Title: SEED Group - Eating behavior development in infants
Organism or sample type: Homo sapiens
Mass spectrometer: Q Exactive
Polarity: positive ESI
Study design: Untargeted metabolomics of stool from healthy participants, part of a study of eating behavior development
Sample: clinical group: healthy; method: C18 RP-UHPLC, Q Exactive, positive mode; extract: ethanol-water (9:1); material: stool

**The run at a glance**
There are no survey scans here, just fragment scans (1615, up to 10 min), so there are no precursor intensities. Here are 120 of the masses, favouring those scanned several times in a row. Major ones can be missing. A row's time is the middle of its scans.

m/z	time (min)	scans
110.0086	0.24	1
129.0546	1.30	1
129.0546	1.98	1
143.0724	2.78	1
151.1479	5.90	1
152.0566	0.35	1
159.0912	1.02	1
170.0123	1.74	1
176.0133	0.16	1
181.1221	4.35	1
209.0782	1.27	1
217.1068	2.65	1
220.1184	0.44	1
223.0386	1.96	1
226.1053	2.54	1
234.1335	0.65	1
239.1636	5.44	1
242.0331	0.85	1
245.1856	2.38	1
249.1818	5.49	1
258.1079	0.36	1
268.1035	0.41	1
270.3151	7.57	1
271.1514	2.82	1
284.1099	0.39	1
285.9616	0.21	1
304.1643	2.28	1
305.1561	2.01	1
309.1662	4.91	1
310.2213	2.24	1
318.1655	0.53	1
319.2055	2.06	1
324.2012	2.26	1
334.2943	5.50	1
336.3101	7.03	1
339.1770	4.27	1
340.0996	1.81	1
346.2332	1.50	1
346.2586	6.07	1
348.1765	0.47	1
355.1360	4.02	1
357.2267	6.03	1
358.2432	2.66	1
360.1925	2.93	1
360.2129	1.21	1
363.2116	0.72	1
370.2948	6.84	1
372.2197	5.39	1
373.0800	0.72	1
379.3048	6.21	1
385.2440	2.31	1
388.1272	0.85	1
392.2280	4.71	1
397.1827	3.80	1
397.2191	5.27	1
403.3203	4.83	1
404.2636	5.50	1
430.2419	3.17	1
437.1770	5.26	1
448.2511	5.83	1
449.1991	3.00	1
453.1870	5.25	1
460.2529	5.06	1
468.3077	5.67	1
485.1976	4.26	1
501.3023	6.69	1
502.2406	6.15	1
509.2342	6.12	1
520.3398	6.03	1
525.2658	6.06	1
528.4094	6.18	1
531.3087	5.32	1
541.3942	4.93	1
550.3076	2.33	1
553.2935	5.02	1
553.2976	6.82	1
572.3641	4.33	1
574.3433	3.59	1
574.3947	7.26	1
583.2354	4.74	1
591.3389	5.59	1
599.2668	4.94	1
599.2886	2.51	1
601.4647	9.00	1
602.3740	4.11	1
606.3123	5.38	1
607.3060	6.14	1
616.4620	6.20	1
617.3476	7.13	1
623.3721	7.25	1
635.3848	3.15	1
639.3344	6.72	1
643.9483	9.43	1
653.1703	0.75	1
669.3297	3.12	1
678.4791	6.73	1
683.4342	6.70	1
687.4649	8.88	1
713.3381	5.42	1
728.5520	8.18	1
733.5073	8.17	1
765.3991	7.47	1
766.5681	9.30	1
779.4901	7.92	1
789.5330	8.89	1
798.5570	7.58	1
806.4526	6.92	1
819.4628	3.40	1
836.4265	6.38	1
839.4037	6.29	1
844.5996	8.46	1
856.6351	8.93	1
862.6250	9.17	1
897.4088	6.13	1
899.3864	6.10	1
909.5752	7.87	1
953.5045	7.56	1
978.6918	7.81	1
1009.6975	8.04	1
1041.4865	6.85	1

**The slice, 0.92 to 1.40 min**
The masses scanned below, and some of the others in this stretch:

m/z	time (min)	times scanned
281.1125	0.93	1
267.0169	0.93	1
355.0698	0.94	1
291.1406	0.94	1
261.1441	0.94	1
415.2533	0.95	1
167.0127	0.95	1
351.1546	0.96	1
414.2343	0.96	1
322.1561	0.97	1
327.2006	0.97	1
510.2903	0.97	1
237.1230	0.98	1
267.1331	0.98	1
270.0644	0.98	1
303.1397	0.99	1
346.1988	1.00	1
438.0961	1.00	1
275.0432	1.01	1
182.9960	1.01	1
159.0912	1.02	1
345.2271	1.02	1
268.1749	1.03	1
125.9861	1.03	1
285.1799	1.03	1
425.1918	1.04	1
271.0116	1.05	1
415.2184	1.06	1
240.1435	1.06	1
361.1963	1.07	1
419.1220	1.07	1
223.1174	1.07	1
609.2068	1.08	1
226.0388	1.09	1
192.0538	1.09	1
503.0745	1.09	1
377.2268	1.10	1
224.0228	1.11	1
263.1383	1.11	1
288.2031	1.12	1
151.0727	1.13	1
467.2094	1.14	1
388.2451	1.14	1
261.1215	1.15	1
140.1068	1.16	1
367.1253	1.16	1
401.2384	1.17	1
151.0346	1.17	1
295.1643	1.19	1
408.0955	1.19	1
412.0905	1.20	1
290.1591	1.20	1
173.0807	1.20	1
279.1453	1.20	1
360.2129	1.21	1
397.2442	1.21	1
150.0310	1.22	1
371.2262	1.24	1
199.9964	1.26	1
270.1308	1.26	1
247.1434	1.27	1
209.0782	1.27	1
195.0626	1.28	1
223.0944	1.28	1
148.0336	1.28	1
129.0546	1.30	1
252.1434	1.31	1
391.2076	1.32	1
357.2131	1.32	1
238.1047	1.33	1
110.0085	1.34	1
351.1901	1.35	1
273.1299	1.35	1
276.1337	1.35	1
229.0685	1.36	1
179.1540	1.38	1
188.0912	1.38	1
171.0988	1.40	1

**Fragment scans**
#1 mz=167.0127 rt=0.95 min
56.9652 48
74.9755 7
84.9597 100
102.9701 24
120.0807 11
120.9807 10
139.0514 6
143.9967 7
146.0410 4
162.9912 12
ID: Likely inorganic or metal-containing ion.

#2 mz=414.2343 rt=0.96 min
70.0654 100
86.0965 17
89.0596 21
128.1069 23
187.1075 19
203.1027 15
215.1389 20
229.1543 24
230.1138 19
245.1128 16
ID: Best ion formula, uncertain: C18H32N5O6+.
Assigned peaks:
- m/z 70.0654 C4H8N+
- m/z 86.0965 C5H12N+
- m/z 89.0596 C4H9O2+
- m/z 128.1069 C7H14NO+
- m/z 187.1075 C8H15N2O3+
- m/z 203.1027 C8H15N2O4+
- m/z 215.1389 C10H19N2O3+
- m/z 229.1543 C11H21N2O3+
- m/z 230.1138 C9H16N3O4+
- m/z 245.1128 C10H17N2O5+

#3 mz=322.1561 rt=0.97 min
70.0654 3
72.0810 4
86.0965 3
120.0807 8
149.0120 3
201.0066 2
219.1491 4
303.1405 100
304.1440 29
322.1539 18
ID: Best ion formula, uncertain: C16H24N3O2S+. A better scan would help confirm this.
Structure candidates for C16H23N3O2S [M+H]+, most likely first:
- CCCCOCC(O)CCc1n[nH]c(=S)n1-c1ccccc1 0.24
- something else 0.76
Assigned peaks:
- m/z 72.0810 C4H10N+
- m/z 120.0807 C8H10N+
- m/z 303.1405 C16H21N3OS+•

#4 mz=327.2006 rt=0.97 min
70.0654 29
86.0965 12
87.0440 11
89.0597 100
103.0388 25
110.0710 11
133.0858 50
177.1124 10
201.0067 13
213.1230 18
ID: Small ions: 110.0710 C5H8N3+, 103.0388 C4H7O3+, 89.0597 C4H9O2+, 87.0440 C4H7O2+, 86.0965 C5H12N+, 70.0654 C4H8N+. Commonly read as 89.0597 (polyethylene glycol unit), 70.0654 (proline immonium), though other structures fit. No formula scored well. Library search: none.

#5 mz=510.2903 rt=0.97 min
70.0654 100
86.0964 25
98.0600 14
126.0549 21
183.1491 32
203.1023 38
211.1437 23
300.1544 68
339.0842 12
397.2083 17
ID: Likely formula C24H39N5O7 ([M+H]+, ion C24H40N5O7+). Likely class: Polypeptides.
Assigned peaks:
- m/z 70.0654 C4H8N+
- m/z 86.0964 C5H12N+
- m/z 98.0600 C5H8NO+
- m/z 126.0549 C6H8NO2+
- m/z 183.1491 C10H19N2O+
- m/z 203.1023 C8H15N2O4+
- m/z 211.1437 C11H19N2O2+
- m/z 300.1544 C13H22N3O5+
- m/z 397.2083 C18H29N4O6+

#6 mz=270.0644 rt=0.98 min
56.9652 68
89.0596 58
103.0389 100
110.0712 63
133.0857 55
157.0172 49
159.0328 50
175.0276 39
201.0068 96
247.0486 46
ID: Likely calcium adduct ion: CaC10H16NO5+.

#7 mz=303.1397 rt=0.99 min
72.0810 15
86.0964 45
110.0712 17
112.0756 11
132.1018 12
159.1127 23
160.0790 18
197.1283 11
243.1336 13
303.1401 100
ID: Small ions: 110.0712 C5H8N3+, 86.0964 C5H12N+, 72.0810 C4H10N+. Commonly read as 110.0712 (histidine immonium), 86.0964 (leucine or isoleucine immonium), though other structures fit. No formula scored well. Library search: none.

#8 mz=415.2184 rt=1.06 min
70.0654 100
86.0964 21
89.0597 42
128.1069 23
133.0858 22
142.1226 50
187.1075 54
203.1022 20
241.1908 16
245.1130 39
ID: Likely formula C18H30N4O7 ([M+H]+, ion C18H31N4O7+).
Assigned peaks:
- m/z 70.0654 C4H8N+
- m/z 86.0964 C5H12N+
- m/z 89.0597 C4H9O2+
- m/z 128.1069 C7H14NO+
- m/z 142.1226 C8H16NO+
- m/z 187.1075 C8H15N2O3+
- m/z 203.1022 C8H15N2O4+
- m/z 241.1908 C13H25N2O2+
- m/z 245.1130 C10H17N2O5+

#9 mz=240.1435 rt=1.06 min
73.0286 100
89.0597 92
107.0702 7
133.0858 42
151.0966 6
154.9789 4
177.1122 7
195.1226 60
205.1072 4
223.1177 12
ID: The ion is C9H22NO6+. Likely class: Carboxylic acids and derivatives.
Assigned peaks:
- m/z 73.0286 C3H5O2+
- m/z 89.0597 C4H9O2+
- m/z 107.0702 C4H11O3+
- m/z 151.0966 C6H15O4+ loss of C3H7NO2
- m/z 177.1122 C8H17O4+ loss of CH5NO2
- m/z 195.1226 C8H19O5+ loss of CH3NO
- m/z 223.1177 C9H19O6+ loss of NH3

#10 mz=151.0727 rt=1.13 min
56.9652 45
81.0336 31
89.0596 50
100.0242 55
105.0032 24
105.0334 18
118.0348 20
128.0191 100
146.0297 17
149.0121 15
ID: Small ions: 89.0596 C4H9O2+, 81.0336 C5H5O+. Commonly read as 89.0596 (polyethylene glycol unit), though other structures fit. No formula scored well. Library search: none.

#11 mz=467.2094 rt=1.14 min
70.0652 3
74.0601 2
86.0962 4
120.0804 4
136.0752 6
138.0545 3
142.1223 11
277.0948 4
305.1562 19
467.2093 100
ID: Losses from the precursor: C6H10O5 to 305.1562. Small ions: 142.1223 C8H16NO+, 120.0804 C8H10N+, 86.0962 C5H12N+, 74.0601 C3H8NO+, 70.0652 C4H8N+. Commonly read as 120.0804 (phenylalanine immonium), 86.0962 (leucine or isoleucine immonium), 70.0652 (proline immonium), though other structures fit. No formula scored well. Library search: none.

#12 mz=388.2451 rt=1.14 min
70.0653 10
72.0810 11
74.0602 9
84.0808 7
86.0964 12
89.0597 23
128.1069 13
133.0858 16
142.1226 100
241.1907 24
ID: Small ions: 142.1226 C8H16NO+, 128.1069 C7H14NO+, 89.0597 C4H9O2+, 86.0964 C5H12N+, 84.0808 C5H10N+, 74.0602 C3H8NO+, 72.0810 C4H10N+, 70.0653 C4H8N+. Commonly read as 89.0597 (polyethylene glycol unit), though other structures fit. No formula scored well. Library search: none.

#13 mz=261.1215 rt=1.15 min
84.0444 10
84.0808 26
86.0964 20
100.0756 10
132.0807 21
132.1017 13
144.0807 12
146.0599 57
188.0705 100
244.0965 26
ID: Small ions: 144.0807 C10H10N+, 132.1017 C6H14NO2+, 132.0807 C9H10N+, 100.0756 C5H10NO+, 86.0964 C5H12N+, 84.0808 C5H10N+, 84.0444 C4H6NO+. Commonly read as 86.0964 (leucine or isoleucine immonium), 84.0808 (lysine or pipecolate immonium), though other structures fit. No formula scored well. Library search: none.

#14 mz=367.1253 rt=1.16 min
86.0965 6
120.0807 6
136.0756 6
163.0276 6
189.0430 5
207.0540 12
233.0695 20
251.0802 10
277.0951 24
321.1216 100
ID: Tentatively Tyr-Tyr, NC(Cc1ccc(O)cc1)C(=O)NC(Cc1ccc(O)cc1)C(=O)O or a related isomer (C18H20N2O5, [M+Na]+). Likely class: Carboxylic acids and derivatives. This ion alone may not settle the call.
Assigned peaks:
- m/z 86.0965 C5H12N+
- m/z 120.0807 C8H10N+
- m/z 136.0756 C8H10NO+
- m/z 189.0430 C11H6N2Na+
- m/z 277.0951 C15H14N2NaO2+ loss of C3H6O3
- m/z 321.1216 C17H18N2NaO3+ loss of CH2O2

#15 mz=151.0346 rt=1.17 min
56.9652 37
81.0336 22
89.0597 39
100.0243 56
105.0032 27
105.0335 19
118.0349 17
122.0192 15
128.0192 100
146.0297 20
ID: Likely magnesium adduct ion: MgC5H7N2O2+. A better scan would help confirm this.

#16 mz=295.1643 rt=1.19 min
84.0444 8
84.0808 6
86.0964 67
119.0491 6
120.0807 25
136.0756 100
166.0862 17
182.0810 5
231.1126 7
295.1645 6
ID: [M+H]+ of C15H22N2O4; probably Ile-Tyr, CCC(C)C(N)C(=O)NC(Cc1ccc(O)cc1)C(=O)O or a near isomer. Likely class: Carboxylic acids and derivatives.
Assigned peaks:
- m/z 84.0444 C4H6NO+
- m/z 84.0808 C5H10N+
- m/z 86.0964 C5H12N+
- m/z 119.0491 C8H7O+
- m/z 120.0807 C8H10N+
- m/z 136.0756 C8H10NO+
- m/z 166.0862 C9H12NO2+
- m/z 182.0810 C9H12NO3+
- m/z 231.1126 C13H15N2O2+
- m/z 295.1645 precursor

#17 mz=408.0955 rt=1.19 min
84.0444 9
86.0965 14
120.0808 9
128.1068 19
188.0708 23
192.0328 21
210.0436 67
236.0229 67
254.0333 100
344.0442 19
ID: Small ions: 128.1068 C7H14NO+, 120.0808 C8H10N+, 86.0965 C5H12N+, 84.0444 C4H6NO+. Ranked ion formulas (unconfirmed): C15H22NO10S+ 0.45. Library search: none.

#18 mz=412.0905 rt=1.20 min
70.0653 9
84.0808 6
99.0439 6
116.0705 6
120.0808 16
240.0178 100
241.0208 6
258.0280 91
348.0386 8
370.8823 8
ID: Small ions: 120.0808 C8H10N+, 116.0705 C5H10NO2+, 99.0439 C5H7O2+, 84.0808 C5H10N+, 70.0653 C4H8N+. Commonly read as 120.0808 (phenylalanine immonium), though other structures fit. Ranked ion formulas (unconfirmed): C14H22NO11S+ 0.47. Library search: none.

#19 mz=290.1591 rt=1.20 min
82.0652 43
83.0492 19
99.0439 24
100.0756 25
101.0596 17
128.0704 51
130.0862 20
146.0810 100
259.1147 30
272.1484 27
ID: Likely formula C13H23NO6 ([M+H]+, ion C13H24NO6+).
Assigned peaks:
- m/z 82.0652 C5H8N+
- m/z 83.0492 C5H7O+
- m/z 99.0439 C5H7O2+
- m/z 100.0756 C5H10NO+
- m/z 101.0596 C5H9O2+
- m/z 128.0704 C6H10NO2+
- m/z 130.0862 C6H12NO2+
- m/z 146.0810 C6H12NO3+
- m/z 272.1484 C13H22NO5+ loss of H2O

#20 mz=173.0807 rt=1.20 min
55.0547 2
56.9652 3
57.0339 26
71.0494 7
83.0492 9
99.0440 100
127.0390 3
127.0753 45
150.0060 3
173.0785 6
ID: Best ion formula, uncertain: C8H13O4+. This ion alone may not settle the call.
Assigned peaks:
- m/z 57.0339 C3H5O+
- m/z 71.0494 C4H7O+
- m/z 83.0492 C5H7O+ loss of C3H6O3
- m/z 99.0440 C5H7O2+ loss of C3H6O2
- m/z 127.0753 C7H11O2+ loss of CH2O2

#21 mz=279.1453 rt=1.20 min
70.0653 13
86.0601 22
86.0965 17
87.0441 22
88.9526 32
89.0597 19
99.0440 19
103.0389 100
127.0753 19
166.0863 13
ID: Small ions: 127.0753 C7H11O2+, 103.0389 C4H7O3+, 99.0440 C5H7O2+, 89.0597 C4H9O2+, 87.0441 C4H7O2+, 86.0965 C5H12N+, 86.0601 C4H8NO+, 70.0653 C4H8N+. Commonly read as 89.0597 (polyethylene glycol unit), 86.0965 (leucine or isoleucine immonium), though other structures fit. No formula scored well. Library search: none.

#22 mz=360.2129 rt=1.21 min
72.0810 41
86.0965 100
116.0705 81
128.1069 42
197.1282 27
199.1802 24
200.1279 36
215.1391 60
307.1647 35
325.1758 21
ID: Likely formula C16H29N3O6 ([M+H]+, ion C16H30N3O6+).
Assigned peaks:
- m/z 72.0810 C4H10N+
- m/z 86.0965 C5H12N+
- m/z 116.0705 C5H10NO2+
- m/z 128.1069 C7H14NO+
- m/z 197.1282 C10H17N2O2+
- m/z 199.1802 C11H23N2O+
- m/z 200.1279 C10H18NO3+
- m/z 215.1391 C10H19N2O3+
- m/z 307.1647 C16H23N2O4+ loss of 2 H2O + NH3
- m/z 325.1758 C16H25N2O5+ loss of H2O + NH3

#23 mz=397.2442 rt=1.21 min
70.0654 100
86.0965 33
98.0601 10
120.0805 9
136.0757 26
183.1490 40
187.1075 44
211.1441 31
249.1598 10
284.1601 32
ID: Likely formula C19H32N4O5 ([M+H]+, ion C19H33N4O5+). Likely class: Polypeptides.
Structure candidates for C19H32N4O5 [M+H]+, most likely first:
- CC(C)CC(N)C(=O)N1CCCC1C(=O)N1CCCC1C(=O)NC(C)C(=O)O (in silico) 0.07
- CCC(C)C(N)C(=O)N1CCCC1C(=O)N1CCCC1C(=O)NC(C)C(=O)O (in silico) 0.07
- something else 0.86
Assigned peaks:
- m/z 70.0654 C4H8N+
- m/z 86.0965 C5H12N+
- m/z 98.0601 C5H8NO+
- m/z 120.0805 C8H10N+
- m/z 136.0757 C8H10NO+
- m/z 183.1490 C10H19N2O+
- m/z 187.1075 C8H15N2O3+
- m/z 211.1441 C11H19N2O2+
- m/z 249.1598 C14H21N2O2+
- m/z 284.1601 C13H22N3O4+

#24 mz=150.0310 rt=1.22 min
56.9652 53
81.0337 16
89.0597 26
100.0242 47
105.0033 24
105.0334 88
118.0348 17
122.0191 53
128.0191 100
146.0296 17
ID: Small ions: 89.0597 C4H9O2+, 81.0337 C5H5O+. Commonly read as 89.0597 (polyethylene glycol unit), though other structures fit. No formula scored well. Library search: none.

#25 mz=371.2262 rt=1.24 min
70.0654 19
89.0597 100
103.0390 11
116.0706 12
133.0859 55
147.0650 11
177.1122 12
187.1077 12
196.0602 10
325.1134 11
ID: Small ions: 116.0706 C5H10NO2+, 103.0390 C4H7O3+, 89.0597 C4H9O2+, 70.0654 C4H8N+. Commonly read as 89.0597 (polyethylene glycol unit), 70.0654 (proline immonium), though other structures fit. No formula scored well. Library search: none.

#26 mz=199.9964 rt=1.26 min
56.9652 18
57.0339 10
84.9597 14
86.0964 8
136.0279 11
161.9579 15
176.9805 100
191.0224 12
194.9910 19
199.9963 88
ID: Likely inorganic or metal-containing ion.

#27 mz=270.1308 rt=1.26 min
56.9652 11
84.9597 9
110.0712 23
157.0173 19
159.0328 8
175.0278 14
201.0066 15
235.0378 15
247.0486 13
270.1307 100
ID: Best ion formula, uncertain: C11H21NNaO5+. This ion alone may not settle the call.

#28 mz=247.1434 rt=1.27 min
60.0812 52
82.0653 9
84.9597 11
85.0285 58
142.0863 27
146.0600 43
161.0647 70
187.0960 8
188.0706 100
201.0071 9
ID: Tentatively Hypaphorine, C[N+](C)(C)C(Cc1c[nH]c2ccccc12)C(=O)O (C14H19N2O2, [M]+).
Structure candidates for C14H19N2O2 [M]+, most likely first:
- Hypaphorine, C[N+](C)(C)C(Cc1c[nH]c2ccccc12)C(=O)O 0.52
- something else 0.48
Assigned peaks:
- m/z 60.0812 C3H10N+
- m/z 82.0653 C5H8N+
- m/z 85.0285 C4H5O2+
- m/z 142.0863 C7H12NO2+
- m/z 146.0600 C9H8NO+
- m/z 188.0706 C11H10NO2+ loss of C3H9N

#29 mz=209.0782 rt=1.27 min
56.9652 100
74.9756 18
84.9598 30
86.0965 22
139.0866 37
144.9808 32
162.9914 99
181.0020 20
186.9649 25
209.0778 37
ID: Small ions: 139.0866 C7H11N2O+. No formula scored well. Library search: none.

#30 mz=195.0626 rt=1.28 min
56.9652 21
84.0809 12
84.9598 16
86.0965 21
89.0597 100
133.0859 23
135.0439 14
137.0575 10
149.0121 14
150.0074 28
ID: Small ions: 89.0597 C4H9O2+. Commonly read as 89.0597 (polyethylene glycol unit), though other structures fit. No formula scored well. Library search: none.

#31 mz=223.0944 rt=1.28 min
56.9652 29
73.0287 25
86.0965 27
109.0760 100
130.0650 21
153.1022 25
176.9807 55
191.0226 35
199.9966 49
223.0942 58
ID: Small ions: 153.1022 C8H13N2O+, 130.0650 C9H8N+, 86.0965 C5H12N+, 73.0287 C3H5O2+. Commonly read as 130.0650 (indole methylene), 86.0965 (leucine or isoleucine immonium), though other structures fit. No formula scored well. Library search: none.

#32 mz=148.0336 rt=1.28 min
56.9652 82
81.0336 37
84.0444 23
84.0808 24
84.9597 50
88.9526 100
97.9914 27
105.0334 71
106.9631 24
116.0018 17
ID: No formula scored well. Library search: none.

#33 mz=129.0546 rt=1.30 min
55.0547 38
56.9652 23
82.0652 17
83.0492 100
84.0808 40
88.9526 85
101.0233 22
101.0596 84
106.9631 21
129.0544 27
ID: Losses from the precursor: CO to 101.0596, C2H4 to 101.0233, CH2O2 to 83.0492, C2H2O3 to 55.0547. Small ions: 101.0596 C5H9O2+, 101.0233 C4H5O3+, 83.0492 C5H7O+, 55.0547 C4H7+. No formula scored well. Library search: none.

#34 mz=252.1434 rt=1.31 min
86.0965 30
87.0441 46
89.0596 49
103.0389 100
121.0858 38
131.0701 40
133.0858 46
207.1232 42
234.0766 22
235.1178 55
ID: The ion is C10H22NO6+.
Assigned peaks:
- m/z 87.0441 C4H7O2+
- m/z 89.0596 C4H9O2+
- m/z 103.0389 C4H7O3+
- m/z 121.0858 C5H13O3+
- m/z 131.0701 C6H11O3+
- m/z 207.1232 C9H19O5+ loss of CH3NO
- m/z 235.1178 C10H19O6+ loss of NH3

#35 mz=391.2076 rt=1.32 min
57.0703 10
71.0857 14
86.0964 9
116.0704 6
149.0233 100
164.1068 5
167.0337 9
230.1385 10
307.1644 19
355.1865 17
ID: Likely formula C17H30N2O8 ([M+H]+, ion C17H31N2O8+). A better scan would help confirm this.
Structure candidates for C17H30N2O8 [M+H]+, most likely first:
- CC(C)CC(NCC(=O)C(O)C(O)C(O)CO)C(=O)N1CCCC1C(=O)O (in silico) 0.13
- something else 0.87
Assigned peaks:
- m/z 57.0703 C4H9+
- m/z 71.0857 C5H11+
- m/z 86.0964 C5H12N+
- m/z 116.0704 C5H10NO2+
- m/z 149.0233 C8H5O3+
- m/z 164.1068 C10H14NO+
- m/z 167.0337 C8H7O4+
- m/z 230.1385 C11H20NO4+
- m/z 307.1644 C16H23N2O4+
- m/z 355.1865 C17H27N2O6+ loss of 2 H2O

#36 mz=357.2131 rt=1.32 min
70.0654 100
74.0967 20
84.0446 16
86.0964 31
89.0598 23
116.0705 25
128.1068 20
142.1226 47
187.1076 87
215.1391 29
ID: Likely formula C16H28N4O5 ([M+H]+, ion C16H29N4O5+).
Assigned peaks:
- m/z 70.0654 C4H8N+
- m/z 74.0967 C4H12N+
- m/z 84.0446 C4H6NO+
- m/z 86.0964 C5H12N+
- m/z 89.0598 C4H9O2+
- m/z 116.0705 C5H10NO2+
- m/z 128.1068 C7H14NO+
- m/z 142.1226 C8H16NO+
- m/z 187.1076 C8H15N2O3+
- m/z 215.1391 C10H19N2O3+

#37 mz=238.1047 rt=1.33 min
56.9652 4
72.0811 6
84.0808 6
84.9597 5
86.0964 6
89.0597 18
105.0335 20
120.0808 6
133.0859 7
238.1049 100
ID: The ion is C10H17NNaO4+. Likely class: Carboxylic acids and derivatives. This ion alone may not settle the call.
Assigned peaks:
- m/z 72.0811 C4H10N+
- m/z 84.0808 C5H10N+
- m/z 86.0964 C5H12N+
- m/z 89.0597 C4H9O2+
- m/z 105.0335 C7H5O+
- m/z 120.0808 C8H10N+
- m/z 238.1049 precursor

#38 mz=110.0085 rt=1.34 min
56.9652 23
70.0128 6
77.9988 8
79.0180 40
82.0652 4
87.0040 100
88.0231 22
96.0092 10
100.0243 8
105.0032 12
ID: Likely magnesium adduct ion: MgC3H4NO2+.

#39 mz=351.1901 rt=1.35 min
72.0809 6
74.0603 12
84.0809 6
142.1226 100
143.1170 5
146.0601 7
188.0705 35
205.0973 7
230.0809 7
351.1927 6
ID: Small ions: 142.1226 C8H16NO+, 84.0809 C5H10N+, 74.0603 C3H8NO+, 72.0809 C4H10N+. Ranked ion formulas (unconfirmed): C18H27N2O5+ 0.09. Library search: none.

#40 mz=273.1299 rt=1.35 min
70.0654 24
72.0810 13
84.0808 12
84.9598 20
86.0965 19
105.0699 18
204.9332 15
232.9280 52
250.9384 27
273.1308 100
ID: Likely inorganic or metal-containing ion. A better scan would help confirm this.

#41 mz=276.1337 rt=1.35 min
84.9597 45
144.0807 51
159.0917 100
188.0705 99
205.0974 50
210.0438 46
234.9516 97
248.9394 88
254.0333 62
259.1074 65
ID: Likely formula C14H17N3O3 ([M+H]+, ion C14H18N3O3+). Likely class: Carboxylic acids and derivatives.
Structure candidates for C14H17N3O3 [M+H]+, most likely first:
- Alanyl-tryptophan, CC(N)C(=O)NC(Cc1c[nH]c2ccccc12)C(=O)O 0.31
- tryptophylalanine, CC(NC(=O)C(N)Cc1c[nH]c2ccccc12)C(=O)O 0.25
- CC(N)C(=O)NC(Cc1cc2ccccc2[nH]1)C(=O)O 0.03
- something else 0.41
Assigned peaks:
- m/z 144.0807 C10H10N+
- m/z 159.0917 C10H11N2+
- m/z 188.0705 C11H10NO2+ loss of C3H8N2O
- m/z 205.0974 C11H13N2O2+ loss of C3H5NO
- m/z 259.1074 C14H15N2O3+ loss of NH3

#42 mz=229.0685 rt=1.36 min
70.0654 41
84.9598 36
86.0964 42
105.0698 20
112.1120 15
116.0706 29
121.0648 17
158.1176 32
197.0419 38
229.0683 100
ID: Losses from the precursor: CH4O to 197.0419. Small ions: 105.0698 C8H9+, 70.0654 C4H8N+. Commonly read as 70.0654 (proline immonium), though other structures fit. No formula scored well. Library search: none.

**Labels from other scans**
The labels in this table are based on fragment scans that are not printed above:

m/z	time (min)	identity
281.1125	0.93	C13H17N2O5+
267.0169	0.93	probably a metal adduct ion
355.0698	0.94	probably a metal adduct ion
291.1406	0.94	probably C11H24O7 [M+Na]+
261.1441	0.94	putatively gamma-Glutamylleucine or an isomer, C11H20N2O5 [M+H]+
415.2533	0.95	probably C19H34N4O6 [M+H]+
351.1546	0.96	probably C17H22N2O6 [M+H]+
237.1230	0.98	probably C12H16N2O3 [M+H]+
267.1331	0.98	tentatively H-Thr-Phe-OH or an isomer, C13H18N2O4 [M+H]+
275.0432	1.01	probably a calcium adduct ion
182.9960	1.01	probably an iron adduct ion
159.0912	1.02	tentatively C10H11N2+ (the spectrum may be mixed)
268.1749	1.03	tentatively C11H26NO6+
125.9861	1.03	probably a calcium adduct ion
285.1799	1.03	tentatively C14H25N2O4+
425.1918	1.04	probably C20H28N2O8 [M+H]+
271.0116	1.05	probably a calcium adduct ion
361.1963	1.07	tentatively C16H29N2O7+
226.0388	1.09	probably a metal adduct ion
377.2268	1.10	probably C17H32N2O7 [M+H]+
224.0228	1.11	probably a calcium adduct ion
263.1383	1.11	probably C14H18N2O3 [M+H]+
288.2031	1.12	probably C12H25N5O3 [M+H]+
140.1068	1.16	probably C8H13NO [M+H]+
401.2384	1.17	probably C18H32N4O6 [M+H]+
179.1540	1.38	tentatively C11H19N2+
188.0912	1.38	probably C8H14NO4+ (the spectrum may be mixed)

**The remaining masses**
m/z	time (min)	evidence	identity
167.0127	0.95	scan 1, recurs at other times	probably an inorganic or metal-containing ion (perhaps background, or a peak's tail)
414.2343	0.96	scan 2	tentatively C18H32N5O6+
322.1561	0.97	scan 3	tentatively C16H24N3O2S+
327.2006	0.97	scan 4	unlabelled
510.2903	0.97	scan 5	probably C24H39N5O7 [M+H]+
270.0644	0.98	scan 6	probably a calcium adduct ion
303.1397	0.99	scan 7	unlabelled
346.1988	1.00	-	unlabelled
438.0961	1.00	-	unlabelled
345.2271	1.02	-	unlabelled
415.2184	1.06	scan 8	probably C18H30N4O7 [M+H]+
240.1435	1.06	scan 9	C9H22NO6+
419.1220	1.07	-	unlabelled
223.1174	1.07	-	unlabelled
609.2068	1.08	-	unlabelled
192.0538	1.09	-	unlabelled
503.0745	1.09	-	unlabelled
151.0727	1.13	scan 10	unlabelled
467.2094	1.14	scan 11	unlabelled
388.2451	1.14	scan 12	unlabelled
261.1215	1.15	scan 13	unlabelled
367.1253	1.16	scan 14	tentatively Tyr-Tyr or an isomer, C18H20N2O5 [M+Na]+
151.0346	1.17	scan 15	probably a magnesium adduct ion
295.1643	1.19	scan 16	likely Ile-Tyr or an isomer, C15H22N2O4 [M+H]+
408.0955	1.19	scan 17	unlabelled
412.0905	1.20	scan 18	unlabelled
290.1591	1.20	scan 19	probably C13H23NO6 [M+H]+
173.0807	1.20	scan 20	tentatively C8H13O4+
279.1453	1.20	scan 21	unlabelled
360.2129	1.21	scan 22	probably C16H29N3O6 [M+H]+
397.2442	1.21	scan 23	probably C19H32N4O5 [M+H]+
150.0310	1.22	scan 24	unlabelled
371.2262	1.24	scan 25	unlabelled
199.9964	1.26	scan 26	probably an inorganic or metal-containing ion
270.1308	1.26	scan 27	tentatively C11H21NNaO5+
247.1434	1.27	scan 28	tentatively Hypaphorine, C14H19N2O2 [M]+
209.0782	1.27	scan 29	unlabelled
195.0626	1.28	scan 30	unlabelled
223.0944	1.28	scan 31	unlabelled
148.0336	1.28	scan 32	unlabelled
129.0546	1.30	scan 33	unlabelled
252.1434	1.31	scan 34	C10H22NO6+
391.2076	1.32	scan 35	probably C17H30N2O8 [M+H]+
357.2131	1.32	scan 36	probably C16H28N4O5 [M+H]+
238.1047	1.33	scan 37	probably C10H17NNaO4+
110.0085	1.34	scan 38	probably a magnesium adduct ion
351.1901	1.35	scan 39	unlabelled
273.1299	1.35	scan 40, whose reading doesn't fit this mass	unlabelled
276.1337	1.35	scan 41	probably C14H17N3O3 [M+H]+
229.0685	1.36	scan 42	unlabelled
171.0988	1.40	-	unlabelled